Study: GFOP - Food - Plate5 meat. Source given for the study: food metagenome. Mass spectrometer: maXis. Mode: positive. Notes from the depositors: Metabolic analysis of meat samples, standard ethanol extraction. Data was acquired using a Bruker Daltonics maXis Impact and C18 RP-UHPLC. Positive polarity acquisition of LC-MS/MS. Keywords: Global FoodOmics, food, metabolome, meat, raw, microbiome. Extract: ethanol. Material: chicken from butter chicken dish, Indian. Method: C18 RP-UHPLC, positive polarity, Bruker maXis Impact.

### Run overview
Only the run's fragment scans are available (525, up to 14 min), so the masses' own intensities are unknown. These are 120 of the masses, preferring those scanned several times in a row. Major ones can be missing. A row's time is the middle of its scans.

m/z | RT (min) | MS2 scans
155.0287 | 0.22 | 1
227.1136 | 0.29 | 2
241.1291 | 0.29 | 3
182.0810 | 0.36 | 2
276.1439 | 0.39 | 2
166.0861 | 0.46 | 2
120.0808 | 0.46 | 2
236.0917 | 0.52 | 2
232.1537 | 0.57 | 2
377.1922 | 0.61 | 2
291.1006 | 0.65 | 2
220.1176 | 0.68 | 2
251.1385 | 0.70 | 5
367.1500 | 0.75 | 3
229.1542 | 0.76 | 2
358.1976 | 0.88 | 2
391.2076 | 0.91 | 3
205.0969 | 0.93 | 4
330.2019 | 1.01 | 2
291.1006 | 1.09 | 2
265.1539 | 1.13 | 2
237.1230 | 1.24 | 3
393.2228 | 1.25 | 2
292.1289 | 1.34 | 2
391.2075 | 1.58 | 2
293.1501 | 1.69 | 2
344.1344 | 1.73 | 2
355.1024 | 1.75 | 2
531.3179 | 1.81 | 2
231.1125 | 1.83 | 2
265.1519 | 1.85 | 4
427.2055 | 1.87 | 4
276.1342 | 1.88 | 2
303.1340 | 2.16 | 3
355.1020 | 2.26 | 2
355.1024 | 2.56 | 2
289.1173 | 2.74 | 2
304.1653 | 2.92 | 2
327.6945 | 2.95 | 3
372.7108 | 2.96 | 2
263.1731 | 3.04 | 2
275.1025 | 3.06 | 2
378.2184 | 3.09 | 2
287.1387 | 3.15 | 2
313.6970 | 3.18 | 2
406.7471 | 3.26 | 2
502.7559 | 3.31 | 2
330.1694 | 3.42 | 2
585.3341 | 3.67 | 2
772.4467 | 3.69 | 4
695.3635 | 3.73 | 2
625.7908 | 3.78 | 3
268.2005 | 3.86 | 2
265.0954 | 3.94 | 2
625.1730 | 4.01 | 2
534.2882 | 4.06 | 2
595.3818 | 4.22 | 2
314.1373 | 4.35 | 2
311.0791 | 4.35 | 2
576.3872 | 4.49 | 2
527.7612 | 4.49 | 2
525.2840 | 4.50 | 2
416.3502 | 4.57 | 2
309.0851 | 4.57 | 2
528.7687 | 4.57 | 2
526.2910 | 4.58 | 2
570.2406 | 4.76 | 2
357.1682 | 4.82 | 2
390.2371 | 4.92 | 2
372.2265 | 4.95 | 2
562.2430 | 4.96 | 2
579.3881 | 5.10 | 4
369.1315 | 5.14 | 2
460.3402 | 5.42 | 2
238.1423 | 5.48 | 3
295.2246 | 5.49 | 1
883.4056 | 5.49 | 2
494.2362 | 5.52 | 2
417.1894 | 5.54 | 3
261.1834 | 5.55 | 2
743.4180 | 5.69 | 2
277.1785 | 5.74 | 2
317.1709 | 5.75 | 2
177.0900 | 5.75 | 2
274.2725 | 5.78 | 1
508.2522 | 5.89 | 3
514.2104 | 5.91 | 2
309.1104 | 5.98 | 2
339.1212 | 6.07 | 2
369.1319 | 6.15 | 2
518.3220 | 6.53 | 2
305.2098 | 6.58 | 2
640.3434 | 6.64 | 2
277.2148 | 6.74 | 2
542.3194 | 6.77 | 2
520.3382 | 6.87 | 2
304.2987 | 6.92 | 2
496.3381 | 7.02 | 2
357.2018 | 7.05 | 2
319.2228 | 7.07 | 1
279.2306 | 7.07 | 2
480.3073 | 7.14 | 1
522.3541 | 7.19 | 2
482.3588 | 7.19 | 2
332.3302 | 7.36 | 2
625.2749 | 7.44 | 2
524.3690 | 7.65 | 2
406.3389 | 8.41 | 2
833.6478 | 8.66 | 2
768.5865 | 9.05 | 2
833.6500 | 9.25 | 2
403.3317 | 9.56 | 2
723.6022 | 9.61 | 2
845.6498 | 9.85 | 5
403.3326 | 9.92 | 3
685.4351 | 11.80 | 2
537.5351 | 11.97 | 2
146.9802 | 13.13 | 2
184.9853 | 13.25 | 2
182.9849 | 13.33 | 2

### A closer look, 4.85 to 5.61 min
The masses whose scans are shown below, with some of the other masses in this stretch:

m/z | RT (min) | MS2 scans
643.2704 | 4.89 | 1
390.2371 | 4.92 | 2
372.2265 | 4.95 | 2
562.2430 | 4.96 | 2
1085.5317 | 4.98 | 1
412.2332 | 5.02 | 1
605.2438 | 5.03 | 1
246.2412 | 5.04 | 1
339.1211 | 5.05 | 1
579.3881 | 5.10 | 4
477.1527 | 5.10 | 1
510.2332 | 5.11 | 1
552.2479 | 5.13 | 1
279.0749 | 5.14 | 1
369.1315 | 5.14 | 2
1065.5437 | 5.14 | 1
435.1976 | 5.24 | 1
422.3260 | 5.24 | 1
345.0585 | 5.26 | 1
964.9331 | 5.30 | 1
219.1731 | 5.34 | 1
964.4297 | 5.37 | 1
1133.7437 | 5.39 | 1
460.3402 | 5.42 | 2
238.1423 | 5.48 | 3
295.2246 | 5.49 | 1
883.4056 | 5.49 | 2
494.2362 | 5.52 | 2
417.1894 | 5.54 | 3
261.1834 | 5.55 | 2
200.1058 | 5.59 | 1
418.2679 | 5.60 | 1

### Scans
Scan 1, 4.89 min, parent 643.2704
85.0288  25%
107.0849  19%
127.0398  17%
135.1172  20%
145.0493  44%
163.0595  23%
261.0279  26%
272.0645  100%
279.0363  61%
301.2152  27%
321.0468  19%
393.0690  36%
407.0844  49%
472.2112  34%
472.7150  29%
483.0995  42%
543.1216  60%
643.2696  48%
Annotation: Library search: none. Formula: undetermined. Fragments with one fitting formula: 135.1172 C10H15+, 107.0849 C8H11+, 85.0288 C4H5O2+.

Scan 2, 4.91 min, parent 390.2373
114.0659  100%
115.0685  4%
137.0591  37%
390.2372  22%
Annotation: Tentative composition C21H32N3O4+. This ion alone may not settle the call. Estimated probability 0.73.
Fragment ions: 390.2372: C21H32N3O4+ precursor; 137.0591: C8H9O2+; 114.0659: C4H8N3O+

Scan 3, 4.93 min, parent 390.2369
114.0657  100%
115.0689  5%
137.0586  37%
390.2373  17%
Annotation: Tentative composition C21H32N3O4+. This ion alone may not settle the call. Estimated probability 0.78.
Fragment ions: 390.2373: C21H32N3O4+ precursor; 137.0586: C8H9O2+; 114.0657: C4H8N3O+

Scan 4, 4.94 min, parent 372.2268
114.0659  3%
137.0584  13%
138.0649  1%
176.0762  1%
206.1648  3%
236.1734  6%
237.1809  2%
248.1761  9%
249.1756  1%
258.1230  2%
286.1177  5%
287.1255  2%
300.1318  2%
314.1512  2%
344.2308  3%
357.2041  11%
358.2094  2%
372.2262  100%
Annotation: Tentative composition C21H30N3O3+. Estimated probability 0.67.
Fragment ions: 372.2262: C21H30N3O3+ precursor; 357.2041: C20H27N3O3+•; 344.2308: C20H30N3O2+ (loss of CO); 314.1512: C17H20N3O3+ (loss of C4H10); 300.1318: C16H18N3O3+ (loss of C5H12); 287.1255: C15H17N3O3+•; 286.1177: C15H16N3O3+ (loss of C6H14); 258.1230: C14H16N3O2+; 248.1761: C14H22N3O+; 236.1734: C13H22N3O+; 206.1648: C12H20N3+; 138.0649: C6H8N3O+; 137.0584: C8H9O2+; 114.0659: C4H8N3O+

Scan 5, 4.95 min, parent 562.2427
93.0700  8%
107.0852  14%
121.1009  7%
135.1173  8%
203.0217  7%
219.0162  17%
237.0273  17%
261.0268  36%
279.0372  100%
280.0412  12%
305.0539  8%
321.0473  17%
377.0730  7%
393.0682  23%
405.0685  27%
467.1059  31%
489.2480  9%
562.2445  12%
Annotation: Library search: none. Formula: undetermined. Fragments with one fitting formula: 135.1173 C10H15+, 121.1009 C9H13+, 107.0852 C8H11+, 93.0700 C7H9+.

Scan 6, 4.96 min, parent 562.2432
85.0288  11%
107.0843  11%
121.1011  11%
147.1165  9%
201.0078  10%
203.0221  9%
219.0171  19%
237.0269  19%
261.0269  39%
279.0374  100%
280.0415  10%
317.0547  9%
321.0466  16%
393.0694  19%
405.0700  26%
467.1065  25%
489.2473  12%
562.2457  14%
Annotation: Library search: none. Formula: undetermined. Fragments with one fitting formula: 147.1165 C11H15+, 121.1011 C9H13+, 85.0288 C4H5O2+.

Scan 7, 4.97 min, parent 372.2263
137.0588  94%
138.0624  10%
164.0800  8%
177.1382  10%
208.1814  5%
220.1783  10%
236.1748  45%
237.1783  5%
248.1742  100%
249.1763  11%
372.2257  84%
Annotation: Ion C21H30N3O3+, likely [M+H]+ of C21H29N3O3; structure open. Estimated probability 0.85.
Fragment ions: 372.2257: C21H30N3O3+ precursor; 248.1742: C14H22N3O+; 236.1748: C13H22N3O+; 177.1382: C11H17N2+; 137.0588: C8H9O2+

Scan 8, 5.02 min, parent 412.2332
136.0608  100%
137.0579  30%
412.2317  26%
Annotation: Tentatively CCCCCC(CC(=O)CCc1ccc(O)c(OC)c1)n1cnc2c(N)ncnc21 (C22H29N5O3, [M+H]+). Estimated probability 0.65. Likely class: Imidazopyrimidines.
Ranked candidates for C22H29N5O3 [M+H]+: CCCCCC(CC(=O)CCc1ccc(O)c(OC)c1)n1cnc2c(N)ncnc21: 65%; not listed: 35%
Fragment ions: 412.2317: C22H30N5O3+ precursor; 137.0579: C6H7N3O+•; 136.0608: C5H6N5+

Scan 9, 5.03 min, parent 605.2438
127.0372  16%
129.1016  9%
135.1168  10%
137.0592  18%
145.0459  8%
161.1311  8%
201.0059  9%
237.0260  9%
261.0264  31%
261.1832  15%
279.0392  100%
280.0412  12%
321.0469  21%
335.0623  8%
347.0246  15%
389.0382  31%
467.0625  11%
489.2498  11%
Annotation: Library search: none. Formula: undetermined. Fragments with one fitting formula: 135.1168 C10H15+.

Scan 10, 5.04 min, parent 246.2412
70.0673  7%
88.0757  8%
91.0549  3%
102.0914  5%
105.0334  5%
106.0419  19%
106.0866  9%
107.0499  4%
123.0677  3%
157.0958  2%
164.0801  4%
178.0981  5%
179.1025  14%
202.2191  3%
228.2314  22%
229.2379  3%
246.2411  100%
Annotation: Ion C14H32NO2+, likely [M+H]+ of C14H31NO2; structure open.

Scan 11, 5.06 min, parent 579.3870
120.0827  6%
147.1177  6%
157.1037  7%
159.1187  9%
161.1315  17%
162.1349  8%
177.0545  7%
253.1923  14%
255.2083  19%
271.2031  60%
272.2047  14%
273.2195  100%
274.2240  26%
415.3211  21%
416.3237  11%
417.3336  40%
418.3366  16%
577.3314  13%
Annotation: Ion C33H55O8+, likely [M+H]+ of C33H54O8; structure open. Estimated probability 0.74.
Ranked candidates for C33H54O8 [M+H]+: CC1CCC2(OC1)OC1CC3C4CC(OC5OC(C)C(O)C(O)C5O)C5CC(O)CCC5(C)C4CCC3(C)C1C2C: 4%; Brisbagenin fucoside, CC1CCC2(OC1)OC1CC3C4CCC5CC(O)CC(OC6OC(C)C(O)C(O)C6O)C5(C)C4CCC3(C)C1C2C: 3%; CC1=C(CCC(C)COC(OC=CO)C(O)C(O)CO)OC2CC3C4CCC5CC(O)CCC5(C)C4CCC3(C)C12: 3%; not listed: 90%
Fragment ions: 417.3336: C27H45O3+; 415.3211: C27H43O3+; 273.2195: C19H29O+; 271.2031: C19H27O+; 255.2083: C19H27+; 177.0545: C10H9O3+; 161.1315: C12H17+; 147.1177: C11H15+

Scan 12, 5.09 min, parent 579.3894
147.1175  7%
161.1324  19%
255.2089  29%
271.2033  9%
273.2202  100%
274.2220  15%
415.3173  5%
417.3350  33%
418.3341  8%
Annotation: Likely Timosaponin a1, CC1CCC2(OC1)OC1CC3C4CCC5CC(OC6OC(CO)C(O)C(O)C6O)CCC5(C)C4CCC3(C)C1C2C or a close isomer (C33H54O8, [M+H]+). Estimated probability 0.71.
Ranked candidates: Timosaponin a1, CC1CCC2(OC1)OC1CC3C4CCC5CC(OC6OC(CO)C(O)C(O)C6O)CCC5(C)C4CCC3(C)C1C2C as [M+H]+: 20%; Asparagoside B, CC(CCC1(O)OC2CC3C4CCC5CC(O)CCC5(C)C4CCC3(C)C2C1C)COC1OC(CO)C(O)C(O)C1O as [M+H-H2O]+: 7%; not listed: 73%
Fragment ions: 417.3350: C27H45O3+; 415.3173: C27H43O3+; 273.2202: C19H29O+; 271.2033: C19H27O+; 255.2089: C19H27+; 161.1324: C12H17+; 147.1175: C11H15+

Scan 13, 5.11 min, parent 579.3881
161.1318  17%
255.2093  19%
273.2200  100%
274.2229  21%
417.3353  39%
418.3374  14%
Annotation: Likely Timosaponin a1, CC1CCC2(OC1)OC1CC3C4CCC5CC(OC6OC(CO)C(O)C(O)C6O)CCC5(C)C4CCC3(C)C1C2C or a close isomer (C33H54O8, [M+H]+). Estimated probability 0.72.
Ranked candidates: Timosaponin a1, CC1CCC2(OC1)OC1CC3C4CCC5CC(OC6OC(CO)C(O)C(O)C6O)CCC5(C)C4CCC3(C)C1C2C as [M+H]+: 20%; Asparagoside B, CC(CCC1(O)OC2CC3C4CCC5CC(O)CCC5(C)C4CCC3(C)C2C1C)COC1OC(CO)C(O)C(O)C1O as [M+H-H2O]+: 7%; not listed: 73%
Fragment ions: 417.3353: C27H45O3+; 273.2200: C19H29O+; 255.2093: C19H27+; 161.1318: C12H17+

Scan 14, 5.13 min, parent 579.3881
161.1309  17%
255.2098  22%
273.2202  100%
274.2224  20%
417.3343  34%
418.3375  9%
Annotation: Likely Timosaponin a1, CC1CCC2(OC1)OC1CC3C4CCC5CC(OC6OC(CO)C(O)C(O)C6O)CCC5(C)C4CCC3(C)C1C2C or a close isomer (C33H54O8, [M+H]+). Estimated probability 0.72.
Ranked candidates: Timosaponin a1, CC1CCC2(OC1)OC1CC3C4CCC5CC(OC6OC(CO)C(O)C(O)C6O)CCC5(C)C4CCC3(C)C1C2C as [M+H]+: 20%; Asparagoside B, CC(CCC1(O)OC2CC3C4CCC5CC(O)CCC5(C)C4CCC3(C)C2C1C)COC1OC(CO)C(O)C(O)C1O as [M+H-H2O]+: 7%; not listed: 73%
Fragment ions: 417.3343: C27H45O3+; 273.2202: C19H29O+; 255.2098: C19H27+; 161.1309: C12H17+

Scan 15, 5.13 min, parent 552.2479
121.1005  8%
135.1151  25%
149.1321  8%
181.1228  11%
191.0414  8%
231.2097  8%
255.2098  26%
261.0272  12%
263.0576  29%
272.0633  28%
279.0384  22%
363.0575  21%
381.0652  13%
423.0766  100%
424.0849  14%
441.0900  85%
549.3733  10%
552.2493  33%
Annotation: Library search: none. Formula: undetermined. Fragments with one fitting formula: 149.1321 C11H17+, 121.1005 C9H13+.

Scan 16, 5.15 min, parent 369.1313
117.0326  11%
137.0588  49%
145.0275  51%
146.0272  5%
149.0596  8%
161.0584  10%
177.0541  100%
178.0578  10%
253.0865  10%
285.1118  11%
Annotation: [M+H]+, C21H20O6, COc1cc(C=CC(=O)CC(=O)C=Cc2ccc(O)c(OC)c2)ccc1O, curcumin [level 2] Isomers are not excluded. Class: Phenylpropanoids and polyketides / Diarylheptanoids.
Fragment ions: 285.1118: C17H17O4+ (loss of C4H4O2); 253.0865: C16H13O3+; 177.0541: C10H9O3+ feruloyl acylium; 161.0584: C10H9O2+; 149.0596: C9H9O2+ (*C=Cc1ccc(O)c(OC)c1); 145.0275: C9H5O2+; 137.0588: C8H9O2+; 117.0326: C8H5O+

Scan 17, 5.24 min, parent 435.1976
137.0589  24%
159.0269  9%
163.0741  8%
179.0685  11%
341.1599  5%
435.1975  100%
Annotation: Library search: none. Candidate ion formulas, none certain: C21H32NaO8+ 0.34.

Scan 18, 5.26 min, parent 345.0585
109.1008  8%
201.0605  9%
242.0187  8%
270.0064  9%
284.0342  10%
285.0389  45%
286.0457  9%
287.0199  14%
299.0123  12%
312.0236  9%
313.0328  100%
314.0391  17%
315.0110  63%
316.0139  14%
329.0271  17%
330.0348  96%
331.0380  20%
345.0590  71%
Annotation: Likely COc1cc2c(=O)oc3c(OC)c(O)cc4c(=O)oc(c1OC)c2c34 (C17H12O8, [M+H]+). Estimated probability 0.74. Likely class: Tannins.
Ranked candidates for C17H12O8 [M+H]+: COc1cc2c(=O)oc3c(OC)c(O)cc4c(=O)oc(c1OC)c2c34: 74%; not listed: 26%
Fragment ions: 345.0590: C17H13O8+ precursor; 330.0348: C16H10O8+•; 329.0271: C16H9O8+ (loss of CH4); 313.0328: C16H9O7+ (loss of CH4O); 285.0389: C15H9O6+ (loss of C2H4O2)

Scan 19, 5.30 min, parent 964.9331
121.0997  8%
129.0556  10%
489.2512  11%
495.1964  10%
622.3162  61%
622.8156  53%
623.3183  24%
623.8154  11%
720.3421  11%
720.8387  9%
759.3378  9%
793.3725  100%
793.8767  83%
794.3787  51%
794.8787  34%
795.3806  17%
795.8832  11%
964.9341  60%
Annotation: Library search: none. Formula: undetermined.

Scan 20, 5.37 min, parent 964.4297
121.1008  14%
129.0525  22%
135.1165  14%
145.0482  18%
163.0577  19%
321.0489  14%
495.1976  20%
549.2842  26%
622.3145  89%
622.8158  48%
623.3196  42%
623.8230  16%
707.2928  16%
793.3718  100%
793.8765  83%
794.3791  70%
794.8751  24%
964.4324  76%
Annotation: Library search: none. Formula: undetermined. Fragments with one fitting formula: 135.1165 C10H15+, 121.1008 C9H13+.

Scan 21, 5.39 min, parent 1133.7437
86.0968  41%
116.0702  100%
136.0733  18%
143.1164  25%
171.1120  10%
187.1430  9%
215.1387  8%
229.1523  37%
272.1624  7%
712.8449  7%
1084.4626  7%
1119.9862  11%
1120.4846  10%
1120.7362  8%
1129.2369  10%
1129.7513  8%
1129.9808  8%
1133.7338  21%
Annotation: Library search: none. Formula: undetermined. Fragments with one fitting formula: 116.0702 C5H10NO2+, 86.0968 C5H12N+.

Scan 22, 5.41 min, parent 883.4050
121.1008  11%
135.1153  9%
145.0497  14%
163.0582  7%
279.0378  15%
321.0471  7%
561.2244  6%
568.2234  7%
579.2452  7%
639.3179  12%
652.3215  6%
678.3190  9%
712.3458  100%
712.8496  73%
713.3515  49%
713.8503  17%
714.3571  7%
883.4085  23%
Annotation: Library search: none. Formula: undetermined. Fragments with one fitting formula: 121.1008 C9H13+.

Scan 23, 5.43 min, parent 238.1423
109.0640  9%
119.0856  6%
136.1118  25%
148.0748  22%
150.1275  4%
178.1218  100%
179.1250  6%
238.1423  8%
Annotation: Ion C13H20NO3+, likely [M+H]+ of C13H19NO3; structure open. Estimated probability 0.86.
Fragment ions: 238.1423: C13H20NO3+ precursor; 178.1218: C11H16NO+ (loss of C2H4O2); 150.1275: C10H16N+ (loss of C3H4O3); 148.0748: C9H10NO+ (loss of C4H10O2); 136.1118: C9H14N+; 119.0856: C9H11+; 109.0640: C7H9O+

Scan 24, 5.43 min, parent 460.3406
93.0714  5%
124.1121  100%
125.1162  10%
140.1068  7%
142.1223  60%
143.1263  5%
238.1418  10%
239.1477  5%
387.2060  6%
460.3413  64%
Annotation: Ion formula C28H46NO4+; adduct and structure open. Estimated probability 0.98.
Fragment ions: 460.3413: C28H46NO4+ precursor; 238.1418: C13H20NO3+; 142.1223: C8H16NO+; 140.1068: C8H14NO+; 124.1121: C8H14N+

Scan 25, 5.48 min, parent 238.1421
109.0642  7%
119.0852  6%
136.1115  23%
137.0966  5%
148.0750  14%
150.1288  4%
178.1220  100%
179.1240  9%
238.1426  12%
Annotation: Ion C13H20NO3+, likely [M+H]+ of C13H19NO3; structure open. Estimated probability 0.86.
Fragment ions: 238.1426: C13H20NO3+ precursor; 178.1220: C11H16NO+ (loss of C2H4O2); 148.0750: C9H10NO+ (loss of C4H10O2); 137.0966: C9H13O+; 136.1115: C9H14N+; 119.0852: C9H11+; 109.0642: C7H9O+

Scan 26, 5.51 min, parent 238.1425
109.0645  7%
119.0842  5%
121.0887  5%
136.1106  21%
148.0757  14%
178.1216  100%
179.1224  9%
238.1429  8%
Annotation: Ion C13H20NO3+, likely [M+H]+ of C13H19NO3; structure open. Estimated probability 0.85.
Fragment ions: 238.1429: C13H20NO3+ precursor; 178.1216: C11H16NO+ (loss of C2H4O2); 148.0757: C9H10NO+ (loss of C4H10O2); 136.1106: C9H14N+; 119.0842: C9H11+; 109.0645: C7H9O+

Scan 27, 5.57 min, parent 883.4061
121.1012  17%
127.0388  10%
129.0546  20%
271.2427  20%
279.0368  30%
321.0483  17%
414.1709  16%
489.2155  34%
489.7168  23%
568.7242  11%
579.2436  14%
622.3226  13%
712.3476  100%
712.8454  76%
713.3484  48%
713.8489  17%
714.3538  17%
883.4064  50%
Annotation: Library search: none. Formula: undetermined. Fragments with one fitting formula: 121.1012 C9H13+.

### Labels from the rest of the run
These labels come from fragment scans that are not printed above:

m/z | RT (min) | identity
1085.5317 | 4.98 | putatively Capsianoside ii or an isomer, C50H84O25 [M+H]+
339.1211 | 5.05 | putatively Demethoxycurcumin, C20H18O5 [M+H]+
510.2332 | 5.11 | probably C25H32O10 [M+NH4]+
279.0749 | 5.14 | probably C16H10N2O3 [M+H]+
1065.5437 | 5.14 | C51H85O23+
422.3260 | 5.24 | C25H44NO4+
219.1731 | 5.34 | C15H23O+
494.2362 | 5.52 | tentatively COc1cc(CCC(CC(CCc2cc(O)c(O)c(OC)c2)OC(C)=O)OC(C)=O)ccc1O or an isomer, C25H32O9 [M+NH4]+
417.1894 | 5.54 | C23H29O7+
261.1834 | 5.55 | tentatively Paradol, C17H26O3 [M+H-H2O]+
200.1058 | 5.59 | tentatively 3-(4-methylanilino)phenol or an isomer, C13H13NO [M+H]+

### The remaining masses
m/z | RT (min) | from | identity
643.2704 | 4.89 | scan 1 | unknown
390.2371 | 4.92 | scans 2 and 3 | tentatively C21H32N3O4+
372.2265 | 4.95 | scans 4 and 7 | probably C21H29N3O3 [M+H]+
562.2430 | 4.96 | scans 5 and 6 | unknown
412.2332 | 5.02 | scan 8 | tentatively CCCCCC(CC(=O)CCc1ccc(O)c(OC)c1)n1cnc2c(N)ncnc21, C22H29N5O3 [M+H]+
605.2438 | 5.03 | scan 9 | unknown
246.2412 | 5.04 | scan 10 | probably C14H31NO2 [M+H]+
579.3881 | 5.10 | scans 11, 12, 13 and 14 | likely Timosaponin a1 or an isomer, C33H54O8 [M+H]+
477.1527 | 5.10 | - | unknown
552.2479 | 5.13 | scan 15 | unknown
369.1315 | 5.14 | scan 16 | putatively curcumin, C21H20O6 [M+H]+
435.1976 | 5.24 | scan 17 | unknown
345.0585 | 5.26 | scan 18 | likely COc1cc2c(=O)oc3c(OC)c(O)cc4c(=O)oc(c1OC)c2c34, C17H12O8 [M+H]+
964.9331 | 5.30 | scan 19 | unknown
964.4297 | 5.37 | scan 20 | unknown
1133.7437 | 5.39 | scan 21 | unknown
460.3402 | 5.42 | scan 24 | C28H46NO4+
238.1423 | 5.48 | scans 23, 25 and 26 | probably C13H19NO3 [M+H]+
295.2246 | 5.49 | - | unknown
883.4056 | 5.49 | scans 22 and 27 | unknown
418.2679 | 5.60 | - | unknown